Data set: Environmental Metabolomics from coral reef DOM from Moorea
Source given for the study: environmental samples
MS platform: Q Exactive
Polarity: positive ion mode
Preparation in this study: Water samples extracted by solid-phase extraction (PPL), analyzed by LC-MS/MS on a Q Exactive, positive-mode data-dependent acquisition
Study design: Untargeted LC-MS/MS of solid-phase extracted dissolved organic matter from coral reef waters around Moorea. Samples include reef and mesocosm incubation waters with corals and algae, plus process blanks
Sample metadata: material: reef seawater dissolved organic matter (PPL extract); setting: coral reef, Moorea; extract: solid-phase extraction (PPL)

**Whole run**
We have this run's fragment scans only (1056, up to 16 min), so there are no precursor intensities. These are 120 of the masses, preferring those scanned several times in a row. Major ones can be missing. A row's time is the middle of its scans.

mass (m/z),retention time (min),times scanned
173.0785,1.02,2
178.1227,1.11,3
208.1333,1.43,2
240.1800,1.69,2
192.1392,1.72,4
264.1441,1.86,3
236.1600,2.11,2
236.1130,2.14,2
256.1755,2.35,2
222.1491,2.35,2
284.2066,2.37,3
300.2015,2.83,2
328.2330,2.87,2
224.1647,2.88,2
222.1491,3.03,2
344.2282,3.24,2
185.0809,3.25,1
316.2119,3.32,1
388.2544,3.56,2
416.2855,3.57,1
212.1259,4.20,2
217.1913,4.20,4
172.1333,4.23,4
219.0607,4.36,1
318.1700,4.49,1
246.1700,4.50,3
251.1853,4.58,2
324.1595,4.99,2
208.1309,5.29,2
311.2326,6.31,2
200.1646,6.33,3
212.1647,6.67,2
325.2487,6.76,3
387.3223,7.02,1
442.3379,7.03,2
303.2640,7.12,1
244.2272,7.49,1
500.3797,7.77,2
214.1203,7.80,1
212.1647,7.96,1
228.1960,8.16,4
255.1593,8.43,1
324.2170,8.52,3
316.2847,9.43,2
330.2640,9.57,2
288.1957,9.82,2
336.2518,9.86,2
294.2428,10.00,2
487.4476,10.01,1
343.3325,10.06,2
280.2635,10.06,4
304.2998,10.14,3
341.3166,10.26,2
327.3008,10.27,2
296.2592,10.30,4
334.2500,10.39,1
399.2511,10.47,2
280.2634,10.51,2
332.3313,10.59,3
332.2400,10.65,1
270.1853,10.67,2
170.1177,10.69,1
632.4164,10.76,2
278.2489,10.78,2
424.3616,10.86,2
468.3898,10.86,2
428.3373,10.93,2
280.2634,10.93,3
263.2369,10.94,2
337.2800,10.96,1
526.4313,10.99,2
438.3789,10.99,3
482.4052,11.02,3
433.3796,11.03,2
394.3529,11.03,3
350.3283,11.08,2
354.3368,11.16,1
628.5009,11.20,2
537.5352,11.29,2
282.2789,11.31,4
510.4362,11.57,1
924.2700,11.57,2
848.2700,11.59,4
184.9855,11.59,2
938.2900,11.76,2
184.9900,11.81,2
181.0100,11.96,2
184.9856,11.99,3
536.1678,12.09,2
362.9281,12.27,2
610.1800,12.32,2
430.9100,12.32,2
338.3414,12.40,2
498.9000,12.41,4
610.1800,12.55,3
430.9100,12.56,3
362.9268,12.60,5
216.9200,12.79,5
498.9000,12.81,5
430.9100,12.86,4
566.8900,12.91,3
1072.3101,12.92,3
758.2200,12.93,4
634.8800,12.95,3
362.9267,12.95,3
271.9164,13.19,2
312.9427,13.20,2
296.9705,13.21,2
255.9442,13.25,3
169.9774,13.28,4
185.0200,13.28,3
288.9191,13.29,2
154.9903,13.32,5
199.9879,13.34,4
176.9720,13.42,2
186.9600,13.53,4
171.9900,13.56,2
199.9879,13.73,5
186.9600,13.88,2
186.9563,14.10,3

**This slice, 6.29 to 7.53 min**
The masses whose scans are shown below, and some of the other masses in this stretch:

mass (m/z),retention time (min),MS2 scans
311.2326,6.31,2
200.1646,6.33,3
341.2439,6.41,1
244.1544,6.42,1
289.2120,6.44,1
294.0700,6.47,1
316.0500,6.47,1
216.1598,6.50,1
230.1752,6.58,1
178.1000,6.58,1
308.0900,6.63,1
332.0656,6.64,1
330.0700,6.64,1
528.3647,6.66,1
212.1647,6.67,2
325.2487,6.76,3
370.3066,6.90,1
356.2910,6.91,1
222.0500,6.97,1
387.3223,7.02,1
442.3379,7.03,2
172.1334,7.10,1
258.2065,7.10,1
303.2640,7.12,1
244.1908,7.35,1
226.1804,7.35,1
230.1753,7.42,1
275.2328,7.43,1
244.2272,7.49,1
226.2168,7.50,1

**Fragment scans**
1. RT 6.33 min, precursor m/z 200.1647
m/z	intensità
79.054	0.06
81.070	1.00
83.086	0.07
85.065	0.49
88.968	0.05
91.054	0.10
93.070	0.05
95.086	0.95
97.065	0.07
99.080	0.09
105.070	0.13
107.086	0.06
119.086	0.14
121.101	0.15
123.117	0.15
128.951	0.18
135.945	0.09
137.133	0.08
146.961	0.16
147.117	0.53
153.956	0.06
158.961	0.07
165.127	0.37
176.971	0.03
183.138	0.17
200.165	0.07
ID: Composition C11H22NO2+; not identified further. Estimated probability 0.96.
Annotated peaks: 200.165 C11H22NO2+ (precursor); 183.138 C11H19O2+; 165.127 C11H17O+; 147.117 C11H15+; 137.133 C10H17+; 123.117 C9H15+; 121.101 C9H13+; 119.086 C9H11+; 107.086 C8H11+; 105.070 C8H9+; 99.080 C6H11O+; 97.065 C6H9O+; 95.086 C7H11+; 93.070 C7H9+; 91.054 C7H7+; 85.065 C5H9O+; 83.086 C6H11+; 81.070 C6H9+; 79.054 C6H7+

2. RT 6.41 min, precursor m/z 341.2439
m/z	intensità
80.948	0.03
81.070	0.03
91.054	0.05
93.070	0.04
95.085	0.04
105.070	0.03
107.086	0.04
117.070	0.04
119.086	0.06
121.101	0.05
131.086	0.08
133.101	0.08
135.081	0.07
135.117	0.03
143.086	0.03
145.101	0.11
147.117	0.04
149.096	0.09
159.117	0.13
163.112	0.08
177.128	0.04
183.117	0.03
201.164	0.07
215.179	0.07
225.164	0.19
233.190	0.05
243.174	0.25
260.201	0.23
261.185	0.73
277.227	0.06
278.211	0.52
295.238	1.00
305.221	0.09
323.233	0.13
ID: Composition C18H33N2O4+; not identified further. Estimated probability 0.99.
Annotated peaks: 323.233 C18H31N2O3+; 305.221 C18H29N2O2+; 295.238 C17H31N2O2+; 278.211 C17H28NO2+; 277.227 C17H29N2O+; 261.185 C17H25O2+; 260.201 C17H26NO+; 243.174 C17H23O+; 233.190 C16H25O+; 225.164 C17H21+; 215.179 C16H23+; 201.164 C15H21+; 163.112 C11H15O+; 159.117 C12H15+; 149.096 C10H13O+; 145.101 C11H13+; 135.081 C9H11O+; 133.101 C10H13+; 131.086 C10H11+; 121.101 C9H13+; 119.086 C9H11+; 107.086 C8H11+; 95.085 C7H11+; 93.070 C7H9+; 91.054 C7H7+

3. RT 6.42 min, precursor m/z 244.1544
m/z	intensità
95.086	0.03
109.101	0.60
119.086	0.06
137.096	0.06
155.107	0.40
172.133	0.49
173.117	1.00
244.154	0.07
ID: Composition C12H22NO4+; not identified further. Estimated probability 1.00.
Annotated peaks: 244.154 C12H22NO4+ (precursor); 173.117 C9H17O3+; 172.133 C9H18NO2+; 155.107 C9H15O2+; 137.096 C9H13O+; 119.086 C9H11+; 109.101 C8H13+

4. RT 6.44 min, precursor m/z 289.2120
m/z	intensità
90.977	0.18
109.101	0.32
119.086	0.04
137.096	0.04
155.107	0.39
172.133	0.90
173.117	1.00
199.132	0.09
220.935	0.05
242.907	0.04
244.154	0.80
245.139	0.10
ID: Tentative composition C14H29N2O4+. Estimated probability 0.81. Likely class: Carboxylic acids and derivatives.
Annotated peaks: 244.154 C12H22NO4+; 199.132 C11H19O3+; 173.117 C9H17O3+; 172.133 C9H18NO2+; 155.107 C9H15O2+; 119.086 C9H11+; 109.101 C8H13+

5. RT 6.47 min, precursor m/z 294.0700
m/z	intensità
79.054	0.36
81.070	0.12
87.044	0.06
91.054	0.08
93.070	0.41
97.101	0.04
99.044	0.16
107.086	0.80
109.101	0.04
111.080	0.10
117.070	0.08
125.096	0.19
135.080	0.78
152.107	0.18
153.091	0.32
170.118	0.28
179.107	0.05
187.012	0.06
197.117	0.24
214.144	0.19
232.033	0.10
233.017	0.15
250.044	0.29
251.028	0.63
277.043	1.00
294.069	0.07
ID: Ion C11H21BrNO3+, likely [M+H]+ of C11H20BrNO3; structure open. Estimated probability 0.95.
Annotated peaks: 294.069 C11H21BrNO3+ (precursor); 277.043 C11H18BrO3+; 251.028 C9H16BrO3+; 250.044 C9H17BrNO2+; 233.017 C9H14BrO2+; 232.033 C9H15BrNO+; 214.144 C11H20NO3+; 187.012 C8H12Br+; 170.118 C9H16NO2+; 153.091 C9H13O2+; 152.107 C9H14NO+; 135.080 C9H11O+; 125.096 C8H13O+; 117.070 C9H9+; 111.080 C7H11O+; 107.086 C8H11+; 99.044 C5H7O2+; 97.101 C7H13+; 93.070 C7H9+; 91.054 C7H7+; 87.044 C4H7O2+; 81.070 C6H9+; 79.054 C6H7+

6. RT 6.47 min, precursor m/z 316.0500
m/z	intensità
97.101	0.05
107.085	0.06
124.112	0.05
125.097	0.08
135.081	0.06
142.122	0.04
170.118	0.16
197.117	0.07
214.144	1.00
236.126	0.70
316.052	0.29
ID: By mass alone: 135.081 C9H11O+, 125.097 C8H13O+, 107.085 C8H11+.

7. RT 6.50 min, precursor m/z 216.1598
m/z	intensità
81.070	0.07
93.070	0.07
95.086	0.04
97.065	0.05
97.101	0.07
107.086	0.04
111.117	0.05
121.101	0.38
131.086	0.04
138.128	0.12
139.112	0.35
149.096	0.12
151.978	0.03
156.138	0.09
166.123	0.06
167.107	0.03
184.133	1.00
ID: Ion C11H22NO3+, likely [M+H]+ of C11H21NO3; structure open. Estimated probability 1.00.
Annotated peaks: 184.133 C10H18NO2+; 166.123 C10H16NO+; 156.138 C9H18NO+; 149.096 C10H13O+; 139.112 C9H15O+; 138.128 C9H16N+; 131.086 C10H11+; 121.101 C9H13+; 111.117 C8H15+; 107.086 C8H11+; 97.101 C7H13+; 97.065 C6H9O+; 95.086 C7H11+; 93.070 C7H9+; 81.070 C6H9+

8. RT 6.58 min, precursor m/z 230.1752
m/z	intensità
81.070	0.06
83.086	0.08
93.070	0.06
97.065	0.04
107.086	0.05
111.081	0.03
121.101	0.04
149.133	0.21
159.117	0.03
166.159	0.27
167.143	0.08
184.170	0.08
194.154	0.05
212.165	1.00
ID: Ion C12H24NO3+, likely [M+H]+ of C12H23NO3; structure open. Estimated probability 0.98. Likely class: Fatty Acyls.
Possible structures for C12H23NO3 [M+H]+ (probability): 21% 12-amino-12-oxododecanoic acid, NC(=O)CCCCCCCCCCC(=O)O (in silico); 79% other
Annotated peaks: 212.165 C12H22NO2+; 194.154 C12H20NO+; 184.170 C11H22NO+; 167.143 C11H19O+; 166.159 C11H20N+; 149.133 C11H17+; 107.086 C8H11+; 93.070 C7H9+; 83.086 C6H11+; 81.070 C6H9+

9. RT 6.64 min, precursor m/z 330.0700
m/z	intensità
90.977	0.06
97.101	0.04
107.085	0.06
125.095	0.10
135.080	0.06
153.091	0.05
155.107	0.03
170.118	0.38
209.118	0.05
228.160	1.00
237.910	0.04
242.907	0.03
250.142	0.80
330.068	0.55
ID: By mass alone: 107.085 C8H11+.

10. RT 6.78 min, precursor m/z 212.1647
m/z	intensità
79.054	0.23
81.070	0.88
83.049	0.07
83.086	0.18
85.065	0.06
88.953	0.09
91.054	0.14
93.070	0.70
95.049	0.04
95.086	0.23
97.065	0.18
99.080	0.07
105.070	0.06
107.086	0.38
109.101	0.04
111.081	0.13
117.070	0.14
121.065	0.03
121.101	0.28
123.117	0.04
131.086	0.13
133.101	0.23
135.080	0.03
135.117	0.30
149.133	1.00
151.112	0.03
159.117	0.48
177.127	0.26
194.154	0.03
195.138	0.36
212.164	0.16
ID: Composition C12H22NO2+; not identified further. Estimated probability 1.00.
Annotated peaks: 212.164 C12H22NO2+ (precursor); 195.138 C12H19O2+; 177.127 C12H17O+; 159.117 C12H15+; 149.133 C11H17+; 135.117 C10H15+; 133.101 C10H13+; 131.086 C10H11+; 121.101 C9H13+; 117.070 C9H9+; 111.081 C7H11O+; 109.101 C8H13+; 107.086 C8H11+; 105.070 C8H9+; 99.080 C6H11O+; 97.065 C6H9O+; 95.086 C7H11+; 93.070 C7H9+; 91.054 C7H7+; 85.065 C5H9O+; 83.086 C6H11+; 83.049 C5H7O+; 81.070 C6H9+; 79.054 C6H7+

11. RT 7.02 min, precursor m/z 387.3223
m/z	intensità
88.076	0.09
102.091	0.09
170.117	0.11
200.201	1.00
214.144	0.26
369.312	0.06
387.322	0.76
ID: Tentative composition C21H43N2O4+. Estimated probability 0.63.
Annotated peaks: 387.322 C21H43N2O4+ (precursor); 369.312 C21H41N2O3+; 214.144 C11H20NO3+; 200.201 C12H26NO+; 170.117 C9H16NO2+; 102.091 C5H12NO+; 88.076 C4H10NO+

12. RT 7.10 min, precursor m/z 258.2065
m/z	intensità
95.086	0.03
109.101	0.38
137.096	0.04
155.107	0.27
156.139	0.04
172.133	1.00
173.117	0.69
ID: Composition C14H28NO3+; not identified further. Estimated probability 0.99.
Annotated peaks: 173.117 C9H17O3+; 172.133 C9H18NO2+; 155.107 C9H15O2+; 109.101 C8H13+

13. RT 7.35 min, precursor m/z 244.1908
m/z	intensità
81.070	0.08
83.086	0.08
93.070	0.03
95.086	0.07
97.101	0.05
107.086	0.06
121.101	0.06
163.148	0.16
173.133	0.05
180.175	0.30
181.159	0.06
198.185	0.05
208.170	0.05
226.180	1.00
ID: Ion C13H26NO3+, likely [M+H]+ of C13H25NO3; structure open. Estimated probability 0.99. Likely class: Fatty Acyls.
Possible structures for C13H25NO3 [M+H]+ (probability): 21% 13-amino-13-oxotridecanoic acid, NC(=O)CCCCCCCCCCCC(=O)O (in silico); 79% other
Annotated peaks: 226.180 C13H24NO2+; 208.170 C13H22NO+; 198.185 C12H24NO+; 181.159 C12H21O+; 180.175 C12H22N+; 173.133 C13H17+; 163.148 C12H19+; 121.101 C9H13+; 107.086 C8H11+; 97.101 C7H13+; 95.086 C7H11+; 83.086 C6H11+; 81.070 C6H9+

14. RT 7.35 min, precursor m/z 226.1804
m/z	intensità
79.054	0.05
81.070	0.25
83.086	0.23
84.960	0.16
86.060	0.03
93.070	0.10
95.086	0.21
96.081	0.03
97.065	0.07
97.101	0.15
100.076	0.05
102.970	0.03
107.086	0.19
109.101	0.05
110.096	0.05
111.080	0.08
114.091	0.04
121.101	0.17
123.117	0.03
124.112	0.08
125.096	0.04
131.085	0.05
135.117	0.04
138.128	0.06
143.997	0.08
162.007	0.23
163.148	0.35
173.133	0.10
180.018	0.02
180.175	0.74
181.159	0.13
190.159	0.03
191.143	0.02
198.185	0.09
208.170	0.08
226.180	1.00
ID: Appears at about the same time as scan 13, and together they fit one molecule, C13H25NO3, as [M+H]+ there and [M+H-H2O]+ here. The ion is then C13H24NO2+.
Annotated peaks: 226.180 C13H24NO2+ (precursor); 208.170 C13H22NO+; 191.143 C13H19O+; 190.159 C13H20N+; 181.159 C12H21O+; 180.175 C12H22N+; 173.133 C13H17+; 163.148 C12H19+; 138.128 C9H16N+; 135.117 C10H15+; 131.085 C10H11+; 125.096 C8H13O+; 124.112 C8H14N+; 123.117 C9H15+; 121.101 C9H13+; 114.091 C6H12NO+; 111.080 C7H11O+; 110.096 C7H12N+; 109.101 C8H13+; 107.086 C8H11+; 100.076 C5H10NO+; 97.101 C7H13+; 97.065 C6H9O+; 96.081 C6H10N+; 95.086 C7H11+; 93.070 C7H9+; 83.086 C6H11+; 81.070 C6H9+; 79.054 C6H7+

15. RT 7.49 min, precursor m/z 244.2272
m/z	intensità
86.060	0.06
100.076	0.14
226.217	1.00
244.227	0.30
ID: Ion C14H30NO2+, likely [M+H]+ of C14H29NO2; structure open. Estimated probability 0.95.
Annotated peaks: 244.227 C14H30NO2+ (precursor); 226.217 C14H28NO+; 100.076 C5H10NO+; 86.060 C4H8NO+

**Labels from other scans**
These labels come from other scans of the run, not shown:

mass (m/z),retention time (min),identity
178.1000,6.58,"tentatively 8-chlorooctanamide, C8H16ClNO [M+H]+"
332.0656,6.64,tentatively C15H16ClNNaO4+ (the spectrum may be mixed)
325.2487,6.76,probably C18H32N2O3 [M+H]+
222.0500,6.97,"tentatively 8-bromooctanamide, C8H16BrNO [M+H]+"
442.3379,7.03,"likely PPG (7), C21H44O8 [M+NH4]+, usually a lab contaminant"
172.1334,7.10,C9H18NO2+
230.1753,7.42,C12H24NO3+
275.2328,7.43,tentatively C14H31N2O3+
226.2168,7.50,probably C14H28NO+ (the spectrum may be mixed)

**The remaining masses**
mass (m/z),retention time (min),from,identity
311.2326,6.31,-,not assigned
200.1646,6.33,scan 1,C11H22NO2+
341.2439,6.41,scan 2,C18H33N2O4+
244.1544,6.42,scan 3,C12H22NO4+
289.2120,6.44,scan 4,tentatively C14H29N2O4+
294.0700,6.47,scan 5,probably C11H20BrNO3 [M+H]+
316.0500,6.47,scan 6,not assigned
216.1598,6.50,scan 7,probably C11H21NO3 [M+H]+
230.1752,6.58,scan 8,probably C12H23NO3 [M+H]+
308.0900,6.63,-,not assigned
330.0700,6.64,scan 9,not assigned
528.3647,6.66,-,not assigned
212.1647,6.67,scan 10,C12H22NO2+
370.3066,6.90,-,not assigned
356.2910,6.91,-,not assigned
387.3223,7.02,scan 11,tentatively C21H43N2O4+
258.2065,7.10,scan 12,C14H28NO3+
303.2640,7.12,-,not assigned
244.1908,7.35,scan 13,probably C13H25NO3 [M+H]+
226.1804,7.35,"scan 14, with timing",probably [M+H-H2O]+ of the molecule that gives 244.1908 (C13H25NO3)
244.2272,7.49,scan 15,probably C14H29NO2 [M+H]+

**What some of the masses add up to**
- At 7.35 min, 2 masses probably come from one molecule, C13H25NO3: 244.1908 [M+H]+ and 226.1804 [M+H-H2O]+.